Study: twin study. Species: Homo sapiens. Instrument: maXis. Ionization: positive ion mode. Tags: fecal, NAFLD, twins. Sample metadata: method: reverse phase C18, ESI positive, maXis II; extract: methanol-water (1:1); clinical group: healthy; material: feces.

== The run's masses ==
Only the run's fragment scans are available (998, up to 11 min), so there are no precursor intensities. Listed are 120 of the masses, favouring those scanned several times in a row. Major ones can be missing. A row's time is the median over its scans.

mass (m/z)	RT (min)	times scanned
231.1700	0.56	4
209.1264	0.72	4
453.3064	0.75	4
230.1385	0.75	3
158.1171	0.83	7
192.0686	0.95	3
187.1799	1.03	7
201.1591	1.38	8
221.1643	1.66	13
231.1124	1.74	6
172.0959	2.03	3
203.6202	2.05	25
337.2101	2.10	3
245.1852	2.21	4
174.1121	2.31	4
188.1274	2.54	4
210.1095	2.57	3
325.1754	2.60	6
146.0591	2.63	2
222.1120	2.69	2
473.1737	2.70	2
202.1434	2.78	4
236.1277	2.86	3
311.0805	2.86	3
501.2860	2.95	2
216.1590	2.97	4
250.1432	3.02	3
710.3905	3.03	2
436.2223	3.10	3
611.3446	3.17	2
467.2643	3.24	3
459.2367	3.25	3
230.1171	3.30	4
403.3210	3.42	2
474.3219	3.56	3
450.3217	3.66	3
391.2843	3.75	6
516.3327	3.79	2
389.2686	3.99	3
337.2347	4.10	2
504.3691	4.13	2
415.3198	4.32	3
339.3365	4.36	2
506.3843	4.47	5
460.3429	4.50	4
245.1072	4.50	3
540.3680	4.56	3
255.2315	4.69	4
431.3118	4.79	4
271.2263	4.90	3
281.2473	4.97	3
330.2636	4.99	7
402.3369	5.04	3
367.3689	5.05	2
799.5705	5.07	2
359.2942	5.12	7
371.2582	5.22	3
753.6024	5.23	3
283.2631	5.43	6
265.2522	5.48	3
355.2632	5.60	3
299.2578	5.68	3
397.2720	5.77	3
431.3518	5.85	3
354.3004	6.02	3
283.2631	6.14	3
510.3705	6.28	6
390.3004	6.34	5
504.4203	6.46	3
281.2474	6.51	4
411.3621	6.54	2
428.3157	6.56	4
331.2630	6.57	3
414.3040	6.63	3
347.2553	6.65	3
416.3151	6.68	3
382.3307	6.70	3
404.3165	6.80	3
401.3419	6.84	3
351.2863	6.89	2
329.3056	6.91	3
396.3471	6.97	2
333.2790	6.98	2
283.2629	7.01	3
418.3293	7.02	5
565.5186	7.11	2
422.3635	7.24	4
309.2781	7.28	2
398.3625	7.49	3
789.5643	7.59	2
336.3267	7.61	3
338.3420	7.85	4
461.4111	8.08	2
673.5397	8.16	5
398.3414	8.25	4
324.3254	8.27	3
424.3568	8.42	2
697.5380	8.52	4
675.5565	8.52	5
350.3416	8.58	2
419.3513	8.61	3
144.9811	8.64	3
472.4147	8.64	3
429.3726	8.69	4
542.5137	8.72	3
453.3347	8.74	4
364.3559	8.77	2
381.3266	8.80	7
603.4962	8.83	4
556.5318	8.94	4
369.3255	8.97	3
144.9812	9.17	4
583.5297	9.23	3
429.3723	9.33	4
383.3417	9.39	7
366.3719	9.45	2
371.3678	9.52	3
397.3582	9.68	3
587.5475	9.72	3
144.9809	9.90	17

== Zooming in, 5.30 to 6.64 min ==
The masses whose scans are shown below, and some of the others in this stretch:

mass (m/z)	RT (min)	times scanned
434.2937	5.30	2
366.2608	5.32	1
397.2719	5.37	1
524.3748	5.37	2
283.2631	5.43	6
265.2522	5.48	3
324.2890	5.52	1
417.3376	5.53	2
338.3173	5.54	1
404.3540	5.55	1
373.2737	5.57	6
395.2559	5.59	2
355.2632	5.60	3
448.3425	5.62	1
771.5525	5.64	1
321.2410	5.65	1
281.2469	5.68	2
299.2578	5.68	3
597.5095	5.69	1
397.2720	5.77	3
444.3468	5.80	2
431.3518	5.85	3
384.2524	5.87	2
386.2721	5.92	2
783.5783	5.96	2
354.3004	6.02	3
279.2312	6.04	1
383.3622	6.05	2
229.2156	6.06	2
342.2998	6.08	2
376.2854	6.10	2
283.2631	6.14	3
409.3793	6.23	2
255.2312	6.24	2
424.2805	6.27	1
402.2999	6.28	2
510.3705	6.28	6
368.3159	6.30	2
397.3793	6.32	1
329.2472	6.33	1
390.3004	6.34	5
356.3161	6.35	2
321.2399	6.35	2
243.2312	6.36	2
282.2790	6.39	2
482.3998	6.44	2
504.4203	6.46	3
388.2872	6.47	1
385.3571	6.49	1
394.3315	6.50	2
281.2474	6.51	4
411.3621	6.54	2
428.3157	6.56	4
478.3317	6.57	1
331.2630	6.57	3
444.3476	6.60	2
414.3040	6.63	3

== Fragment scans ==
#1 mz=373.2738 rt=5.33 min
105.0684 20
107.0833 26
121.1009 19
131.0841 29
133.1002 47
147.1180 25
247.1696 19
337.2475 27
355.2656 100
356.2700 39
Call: Ion formula C24H37O3+; adduct and structure open.

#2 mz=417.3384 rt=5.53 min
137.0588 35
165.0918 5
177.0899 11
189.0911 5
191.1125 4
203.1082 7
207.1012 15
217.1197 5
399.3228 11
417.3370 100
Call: Ion formula C27H45O3+; adduct and structure open. A better scan would help confirm this. Estimated probability 0.91.
Fragment ions: m/z 137.0588 C8H9O2+; m/z 177.0899 C11H13O2+; m/z 189.0911 C12H13O2+; m/z 207.1012 C12H15O3+; m/z 399.3228 C27H43O2+ (loss of H2O); m/z 417.3370 precursor

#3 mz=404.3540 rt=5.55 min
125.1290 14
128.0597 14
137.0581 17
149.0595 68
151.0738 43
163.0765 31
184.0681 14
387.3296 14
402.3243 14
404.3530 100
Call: Ion formula C26H46NO2+; adduct and structure open. A better scan would help confirm this.

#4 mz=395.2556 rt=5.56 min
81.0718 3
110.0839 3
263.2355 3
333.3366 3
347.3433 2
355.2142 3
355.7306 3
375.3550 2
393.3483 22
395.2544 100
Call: Ion formula C24H36NaO3+; adduct and structure open. This ion alone may not settle the call.

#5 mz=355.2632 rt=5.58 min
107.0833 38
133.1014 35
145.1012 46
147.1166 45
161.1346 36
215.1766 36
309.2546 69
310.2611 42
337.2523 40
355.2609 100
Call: Ion formula C24H35O2+; adduct and structure open.

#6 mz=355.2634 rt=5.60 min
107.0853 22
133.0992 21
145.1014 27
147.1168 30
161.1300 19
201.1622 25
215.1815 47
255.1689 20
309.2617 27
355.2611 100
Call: Ion formula C24H35O2+; adduct and structure open.

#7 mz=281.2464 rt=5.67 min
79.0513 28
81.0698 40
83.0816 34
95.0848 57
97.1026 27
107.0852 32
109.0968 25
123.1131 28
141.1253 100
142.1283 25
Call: Ion formula C18H33O2+; adduct and structure open. A better scan would help confirm this. Some main peaks are unassigned, so the spectrum may be mixed.

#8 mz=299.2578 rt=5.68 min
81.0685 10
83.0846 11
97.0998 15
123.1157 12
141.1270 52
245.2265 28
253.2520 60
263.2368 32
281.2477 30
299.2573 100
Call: Ion formula C18H35O3+; adduct and structure open. Estimated probability 1.00. Class: Fatty Acyls.
Fragment ions: m/z 81.0685 C6H9+; m/z 83.0846 C6H11+; m/z 97.0998 C7H13+; m/z 123.1157 C9H15+ (loss of C9H20O3); m/z 141.1270 C9H17O+ (loss of C9H18O2); m/z 245.2265 C18H29+ (loss of 3 H2O); m/z 253.2520 C17H33O+ (loss of CH2O2); m/z 263.2368 C18H31O+ (loss of 2 H2O); m/z 281.2477 C18H33O2+ (loss of H2O); m/z 299.2573 precursor

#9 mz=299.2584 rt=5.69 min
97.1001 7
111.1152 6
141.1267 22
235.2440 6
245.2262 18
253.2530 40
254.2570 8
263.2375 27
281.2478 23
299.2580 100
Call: Likely formula C18H34O3 ([M+H]+, ion C18H35O3+).

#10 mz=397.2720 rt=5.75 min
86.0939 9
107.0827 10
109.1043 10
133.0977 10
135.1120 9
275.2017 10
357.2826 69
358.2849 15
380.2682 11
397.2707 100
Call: By mass alone: 135.1120 C5H15N2O2+. No confident formula. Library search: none.

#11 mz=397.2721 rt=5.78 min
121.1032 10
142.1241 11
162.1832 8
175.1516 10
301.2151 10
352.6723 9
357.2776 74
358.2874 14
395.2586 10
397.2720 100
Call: No confident formula. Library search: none.

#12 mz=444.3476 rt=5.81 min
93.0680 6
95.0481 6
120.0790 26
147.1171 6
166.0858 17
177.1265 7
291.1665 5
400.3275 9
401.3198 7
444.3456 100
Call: Ion formula probably C28H46NO3+.

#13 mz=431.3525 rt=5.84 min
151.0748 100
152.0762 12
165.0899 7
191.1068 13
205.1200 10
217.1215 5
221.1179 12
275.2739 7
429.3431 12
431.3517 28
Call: Ion formula probably C28H47O3+. A better scan would help confirm this. Estimated probability 0.88.
Fragment ions: m/z 151.0748 C9H11O2+; m/z 165.0899 C10H13O2+; m/z 191.1068 C12H15O2+; m/z 205.1200 C13H17O2+; m/z 217.1215 C14H17O2+; m/z 431.3517 precursor

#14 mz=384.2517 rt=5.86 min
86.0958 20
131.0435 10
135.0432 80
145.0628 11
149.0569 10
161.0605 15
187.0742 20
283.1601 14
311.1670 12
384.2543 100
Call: By mass alone: 86.0958 C5H12N+. No confident formula. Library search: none.

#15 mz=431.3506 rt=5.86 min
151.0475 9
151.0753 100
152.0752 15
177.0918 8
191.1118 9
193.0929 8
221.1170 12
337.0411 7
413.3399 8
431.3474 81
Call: Ion formula probably C28H47O3+. Estimated probability 0.90.
Fragment ions: m/z 151.0753 C9H11O2+; m/z 221.1170 C13H17O3+; m/z 413.3399 C28H45O2+ (loss of H2O); m/z 431.3474 precursor

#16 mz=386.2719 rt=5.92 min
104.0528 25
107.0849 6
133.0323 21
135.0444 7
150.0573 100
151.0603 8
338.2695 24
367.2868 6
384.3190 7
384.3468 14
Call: Likely formula C21H39NO3S ([M+H]+, ion C21H40NO3S+). Estimated probability 0.91.
Fragment ions: m/z 104.0528 C4H10NS+; m/z 107.0849 C8H11+; m/z 150.0573 C5H12NO2S+

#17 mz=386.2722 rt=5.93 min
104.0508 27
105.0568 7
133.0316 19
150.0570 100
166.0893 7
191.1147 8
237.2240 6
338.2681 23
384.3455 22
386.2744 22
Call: Likely formula C21H39NO3S ([M+H]+, ion C21H40NO3S+). Estimated probability 0.80.
Fragment ions: m/z 133.0316 C5H9O2S+; m/z 150.0570 C5H12NO2S+; m/z 166.0893 C6H16NO2S+; m/z 338.2681 C20H36NO3+ (loss of CH4S); m/z 386.2744 precursor

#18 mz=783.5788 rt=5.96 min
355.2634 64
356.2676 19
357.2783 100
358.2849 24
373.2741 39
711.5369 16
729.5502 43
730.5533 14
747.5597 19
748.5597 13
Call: Tentatively CC(CCC(=O)O)C1CCC2C3C(O)CC4CC(OC(=O)CCC(C)C5CCC6C7C(O)CC8CC(O)CCC8(C)C7CC(O)C56C)CCC4(C)C3CCC12C or a related isomer (C48H78O8, [M+H]+). Estimated probability 0.51.
Fragment ions: m/z 355.2634 C24H35O2+; m/z 357.2783 C24H37O2+; m/z 358.2849 C24H38O2+•; m/z 748.5597 C48H76O6+•
Structure candidates for C48H78O8 [M+H]+, most likely first: CC(CCC(=O)O)C1CCC2C3C(O)CC4CC(OC(=O)CCC(C)C5CCC6C7C(O)CC8CC(O)CCC8(C)C7CC(O)C56C)CCC4(C)C3CCC12C: 0.23; CC(CCC(=O)OC1CCC2(C)C(C1)CC(O)C1C2CC(O)C2(C)C(C(C)CCC(=O)O)CCC12)C1CCC2C3CCC4CC(O)CCC4(C)C3CC(O)C12C: 0.12; CC(CCC(=O)OC1CCC2(C)C(C1)CC(O)C1C2CC(O)C2(C)C(C(C)CCC(=O)O)CCC12)C1CCC2C3C(O)CC4CC(O)CCC4(C)C3CCC12C: 0.07; other: 0.58

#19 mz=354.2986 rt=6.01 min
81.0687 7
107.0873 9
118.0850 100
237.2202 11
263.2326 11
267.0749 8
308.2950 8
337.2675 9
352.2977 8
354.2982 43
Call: Likely formula C21H39NO3 ([M+H]+, ion C21H40NO3+). Estimated probability 0.90. Class: Carboxylic acids and derivatives.
Fragment ions: m/z 81.0687 C6H9+; m/z 118.0850 C5H12NO2+; m/z 237.2202 C16H29O+ (loss of C5H11NO2); m/z 308.2950 C20H38NO+ (loss of CH2O2); m/z 354.2982 precursor

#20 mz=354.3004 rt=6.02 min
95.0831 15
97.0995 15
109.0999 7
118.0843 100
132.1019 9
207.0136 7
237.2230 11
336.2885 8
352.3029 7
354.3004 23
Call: Ion formula C21H40NO3+; adduct and structure open. Some main peaks are unassigned, so the spectrum may be mixed.

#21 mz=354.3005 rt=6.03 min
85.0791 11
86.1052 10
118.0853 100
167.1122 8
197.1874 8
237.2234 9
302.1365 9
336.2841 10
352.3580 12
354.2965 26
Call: A weak lead: FA 16:1 amide of valine, C21H39NO3, [M+H]+. Estimated probability 0.50.
Fragment ions: m/z 118.0853 C5H12NO2+; m/z 354.2965 precursor

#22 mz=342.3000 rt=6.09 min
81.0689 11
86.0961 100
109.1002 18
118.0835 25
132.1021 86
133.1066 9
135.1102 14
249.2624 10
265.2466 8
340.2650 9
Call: [M+H]+ of C20H39NO3. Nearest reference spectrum Leu-C14:0, C(CCCCCC)CCCCCCC(=O)NC(CC(C)C)C(=O)O; the fit is partial, so an isomer is as likely. Chain isomers are possible.
Fragment ions: m/z 81.0689 C6H9+; m/z 86.0961 C5H12N+; m/z 109.1002 C8H13+; m/z 132.1021 C6H14NO2+

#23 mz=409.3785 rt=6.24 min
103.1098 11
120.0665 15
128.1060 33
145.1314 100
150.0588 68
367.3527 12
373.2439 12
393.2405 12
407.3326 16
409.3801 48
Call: No confident formula. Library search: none.

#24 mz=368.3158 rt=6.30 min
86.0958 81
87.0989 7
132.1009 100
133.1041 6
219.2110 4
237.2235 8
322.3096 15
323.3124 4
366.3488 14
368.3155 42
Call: Likely the lipid FA 16:1 amide of leucine (C22H41NO3, [M+H]+). Estimated probability 0.90.
Fragment ions: m/z 86.0958 C5H12N+; m/z 132.1009 C6H14NO2+; m/z 322.3096 C21H40NO+ (loss of CH2O2); m/z 368.3155 precursor

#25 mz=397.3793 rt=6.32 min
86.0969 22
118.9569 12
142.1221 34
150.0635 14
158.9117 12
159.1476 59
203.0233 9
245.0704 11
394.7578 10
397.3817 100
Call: By mass alone: 142.1221 C8H16NO+, 86.0969 C5H12N+. Tentative formulas, best first: C24H49N2O2+ 0.25. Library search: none.

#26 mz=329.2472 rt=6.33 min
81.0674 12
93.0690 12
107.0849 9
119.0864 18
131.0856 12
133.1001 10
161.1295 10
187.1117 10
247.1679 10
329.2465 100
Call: Ion formula C22H33O2+; adduct and structure open.

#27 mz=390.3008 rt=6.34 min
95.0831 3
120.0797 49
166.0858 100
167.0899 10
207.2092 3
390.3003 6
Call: Appears at about the same time as scan 24, and together they fit one molecule, C22H41NO3, as [M+H]+ there and [M+Na]+ here. Going by this scan only: C24H39NO3, seen as [M+H]+. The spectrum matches Phe-C15:0, CCCCCCCCCCCCCCC(=O)NC(Cc1ccccc1)C(=O)O (MSI level 2). The spectrum does not place double bonds or branches.
Fragment ions: m/z 120.0797 C8H10N+; m/z 166.0858 C9H12NO2+; m/z 390.3003 precursor

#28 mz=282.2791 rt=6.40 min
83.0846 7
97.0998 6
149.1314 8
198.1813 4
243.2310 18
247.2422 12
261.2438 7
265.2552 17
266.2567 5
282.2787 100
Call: Ion formula C18H36NO+; adduct and structure open.

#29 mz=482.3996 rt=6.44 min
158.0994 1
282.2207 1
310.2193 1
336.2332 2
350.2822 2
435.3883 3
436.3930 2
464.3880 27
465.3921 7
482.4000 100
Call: Level 4: C32H51NO2 | [M+H]+.
Fragment ions: m/z 282.2207 C20H28N+; m/z 350.2822 C25H36N+ (loss of C7H16O2); m/z 436.3930 C31H50N+ (loss of CH2O2); m/z 464.3880 C32H50NO+ (loss of H2O); m/z 482.4000 precursor

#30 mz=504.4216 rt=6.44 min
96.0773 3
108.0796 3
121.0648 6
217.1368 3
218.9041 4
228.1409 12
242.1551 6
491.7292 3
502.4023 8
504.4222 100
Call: By mass alone: 121.0648 C8H9O+, 108.0796 C7H10N+. Tentative formulas, best first: C32H58NOS+ 0.29. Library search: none.

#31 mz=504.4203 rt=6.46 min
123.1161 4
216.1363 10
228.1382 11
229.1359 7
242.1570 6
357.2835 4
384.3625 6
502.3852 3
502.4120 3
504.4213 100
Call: By mass alone: 123.1161 C9H15+. No confident formula. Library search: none.

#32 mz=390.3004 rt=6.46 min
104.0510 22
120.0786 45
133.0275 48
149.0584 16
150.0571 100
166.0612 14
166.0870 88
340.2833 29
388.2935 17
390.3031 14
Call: Appears at about the same time as scan 24, and together they fit one molecule, C22H41NO3, as [M+H]+ there and [M+Na]+ here. Going by this scan only: Ion formula C24H40NO3+; adduct and structure open. A better scan would help confirm this.

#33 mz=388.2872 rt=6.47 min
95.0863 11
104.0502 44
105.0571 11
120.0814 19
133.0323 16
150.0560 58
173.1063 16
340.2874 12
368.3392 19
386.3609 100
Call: Ion formula C21H42NO3S+; adduct and structure open.

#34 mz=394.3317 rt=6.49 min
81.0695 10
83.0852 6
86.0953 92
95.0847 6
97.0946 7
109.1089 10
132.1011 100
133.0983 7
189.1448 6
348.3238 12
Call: A weak lead: FA 18:2 amide of leucine, C24H43NO3, [M+H]+. A better scan would help confirm this. Estimated probability 0.69.
Fragment ions: m/z 81.0695 C6H9+; m/z 83.0852 C6H11+; m/z 86.0953 C5H12N+; m/z 95.0847 C7H11+; m/z 132.1011 C6H14NO2+; m/z 348.3238 C23H42NO+ (loss of CH2O2)

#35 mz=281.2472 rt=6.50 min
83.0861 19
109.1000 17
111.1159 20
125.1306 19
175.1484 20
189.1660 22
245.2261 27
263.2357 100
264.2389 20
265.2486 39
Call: Ion formula C18H33O2+; adduct and structure open.

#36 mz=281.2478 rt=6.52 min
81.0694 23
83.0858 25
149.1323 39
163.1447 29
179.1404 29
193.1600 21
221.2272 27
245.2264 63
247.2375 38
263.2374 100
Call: Ion formula C18H33O2+; adduct and structure open.

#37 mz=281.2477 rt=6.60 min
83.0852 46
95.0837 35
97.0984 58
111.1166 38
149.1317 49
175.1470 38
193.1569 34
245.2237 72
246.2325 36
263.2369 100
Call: Ion formula C18H33O2+; adduct and structure open. Estimated probability 1.00.
Fragment ions: m/z 83.0852 C6H11+ (loss of C12H22O2); m/z 111.1166 C8H15+ (loss of C10H18O2); m/z 149.1317 C11H17+ (loss of C7H16O2); m/z 193.1569 C13H21O+ (loss of C5H12O); m/z 245.2237 C18H29+ (loss of 2 H2O); m/z 246.2325 C18H30+•; m/z 263.2369 C18H31O+ (loss of H2O)

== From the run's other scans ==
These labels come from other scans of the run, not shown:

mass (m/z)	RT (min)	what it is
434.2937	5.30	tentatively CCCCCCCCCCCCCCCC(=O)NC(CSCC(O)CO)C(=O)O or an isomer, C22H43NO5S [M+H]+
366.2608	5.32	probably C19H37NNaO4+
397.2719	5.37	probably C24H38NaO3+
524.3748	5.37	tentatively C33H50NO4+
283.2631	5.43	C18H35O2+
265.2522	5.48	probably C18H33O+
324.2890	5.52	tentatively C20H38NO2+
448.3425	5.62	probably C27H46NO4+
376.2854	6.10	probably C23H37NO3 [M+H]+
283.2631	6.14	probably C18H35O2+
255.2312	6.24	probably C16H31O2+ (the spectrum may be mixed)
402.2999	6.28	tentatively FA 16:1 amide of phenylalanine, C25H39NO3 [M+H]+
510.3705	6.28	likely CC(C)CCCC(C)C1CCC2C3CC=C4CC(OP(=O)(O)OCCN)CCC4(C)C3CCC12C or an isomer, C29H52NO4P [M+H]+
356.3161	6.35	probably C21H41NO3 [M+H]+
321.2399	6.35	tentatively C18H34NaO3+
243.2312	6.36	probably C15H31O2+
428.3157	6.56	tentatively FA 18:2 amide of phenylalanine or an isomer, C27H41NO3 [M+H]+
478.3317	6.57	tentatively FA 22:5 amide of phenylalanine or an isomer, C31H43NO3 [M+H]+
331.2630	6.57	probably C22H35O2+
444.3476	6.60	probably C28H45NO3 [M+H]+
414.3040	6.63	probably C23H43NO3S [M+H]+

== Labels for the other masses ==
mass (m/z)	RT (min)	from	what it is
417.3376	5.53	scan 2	probably C27H45O3+
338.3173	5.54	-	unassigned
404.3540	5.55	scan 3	probably C26H46NO2+
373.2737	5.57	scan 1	probably C24H37O3+
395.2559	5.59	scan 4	probably C24H36NaO3+
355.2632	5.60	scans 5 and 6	probably C24H35O2+
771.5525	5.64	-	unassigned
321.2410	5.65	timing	probably [M+Na]+ of the molecule that gives 299.2578 (C18H34O3)
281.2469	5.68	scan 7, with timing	probably [M+H-H2O]+ of the molecule that gives 299.2578 (C18H34O3)
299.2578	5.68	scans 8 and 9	probably C18H34O3 [M+H]+
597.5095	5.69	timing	probably [2M+H]+ of the molecule that gives 299.2578 (C18H34O3)
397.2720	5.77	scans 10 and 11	unassigned
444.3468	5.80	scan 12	tentatively C28H46NO3+
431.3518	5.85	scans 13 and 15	tentatively C28H47O3+
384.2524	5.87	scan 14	unassigned
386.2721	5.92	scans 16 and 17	probably C21H39NO3S [M+H]+
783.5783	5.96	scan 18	tentatively CC(CCC(=O)O)C1CCC2C3C(O)CC4CC(OC(=O)CCC(C)C5CCC6C7C(O)CC8CC(O)CCC8(C)C7CC(O)C56C)CCC4(C)C3CCC12C or an isomer, C48H78O8 [M+H]+
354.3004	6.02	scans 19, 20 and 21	tentatively FA 16:1 amide of valine, C21H39NO3 [M+H]+
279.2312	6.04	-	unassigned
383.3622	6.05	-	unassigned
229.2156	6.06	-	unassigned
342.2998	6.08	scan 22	tentatively Leu-C14:0 or an isomer, C20H39NO3 [M+H]+
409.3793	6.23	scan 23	unassigned
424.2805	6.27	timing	probably [M+Na]+ of the molecule that gives 402.2999 (tentatively FA 16:1 amide of phenylalanine)
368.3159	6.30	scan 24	likely FA 16:1 amide of leucine, C22H41NO3 [M+H]+
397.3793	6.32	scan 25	unassigned
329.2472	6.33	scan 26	probably C22H33O2+
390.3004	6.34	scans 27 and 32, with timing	putatively Phe-C15:0 or an isomer, C24H39NO3 [M+H]+, though it may just be [M+Na]+ of the molecule that gives 368.3159 (likely FA 16:1 amide of leucine)
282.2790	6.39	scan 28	probably C18H36NO+
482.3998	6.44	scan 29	probably C32H51NO2 [M+H]+
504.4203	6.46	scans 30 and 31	unassigned
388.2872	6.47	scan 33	probably C21H42NO3S+
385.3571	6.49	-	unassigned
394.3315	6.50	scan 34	tentatively FA 18:2 amide of leucine, C24H43NO3 [M+H]+
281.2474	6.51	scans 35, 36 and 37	probably C18H33O2+
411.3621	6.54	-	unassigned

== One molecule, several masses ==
- At 5.68 min, 4 masses probably come from one molecule, C18H34O3: 299.2578 [M+H]+, 321.2410 [M+Na]+, 281.2469 [M+H-H2O]+ and 597.5095 [2M+H]+.
- At 6.28 min, 2 masses probably come from one molecule, tentatively FA 16:1 amide of phenylalanine (C25H39NO3): 402.2999 [M+H]+ and 424.2805 [M+Na]+.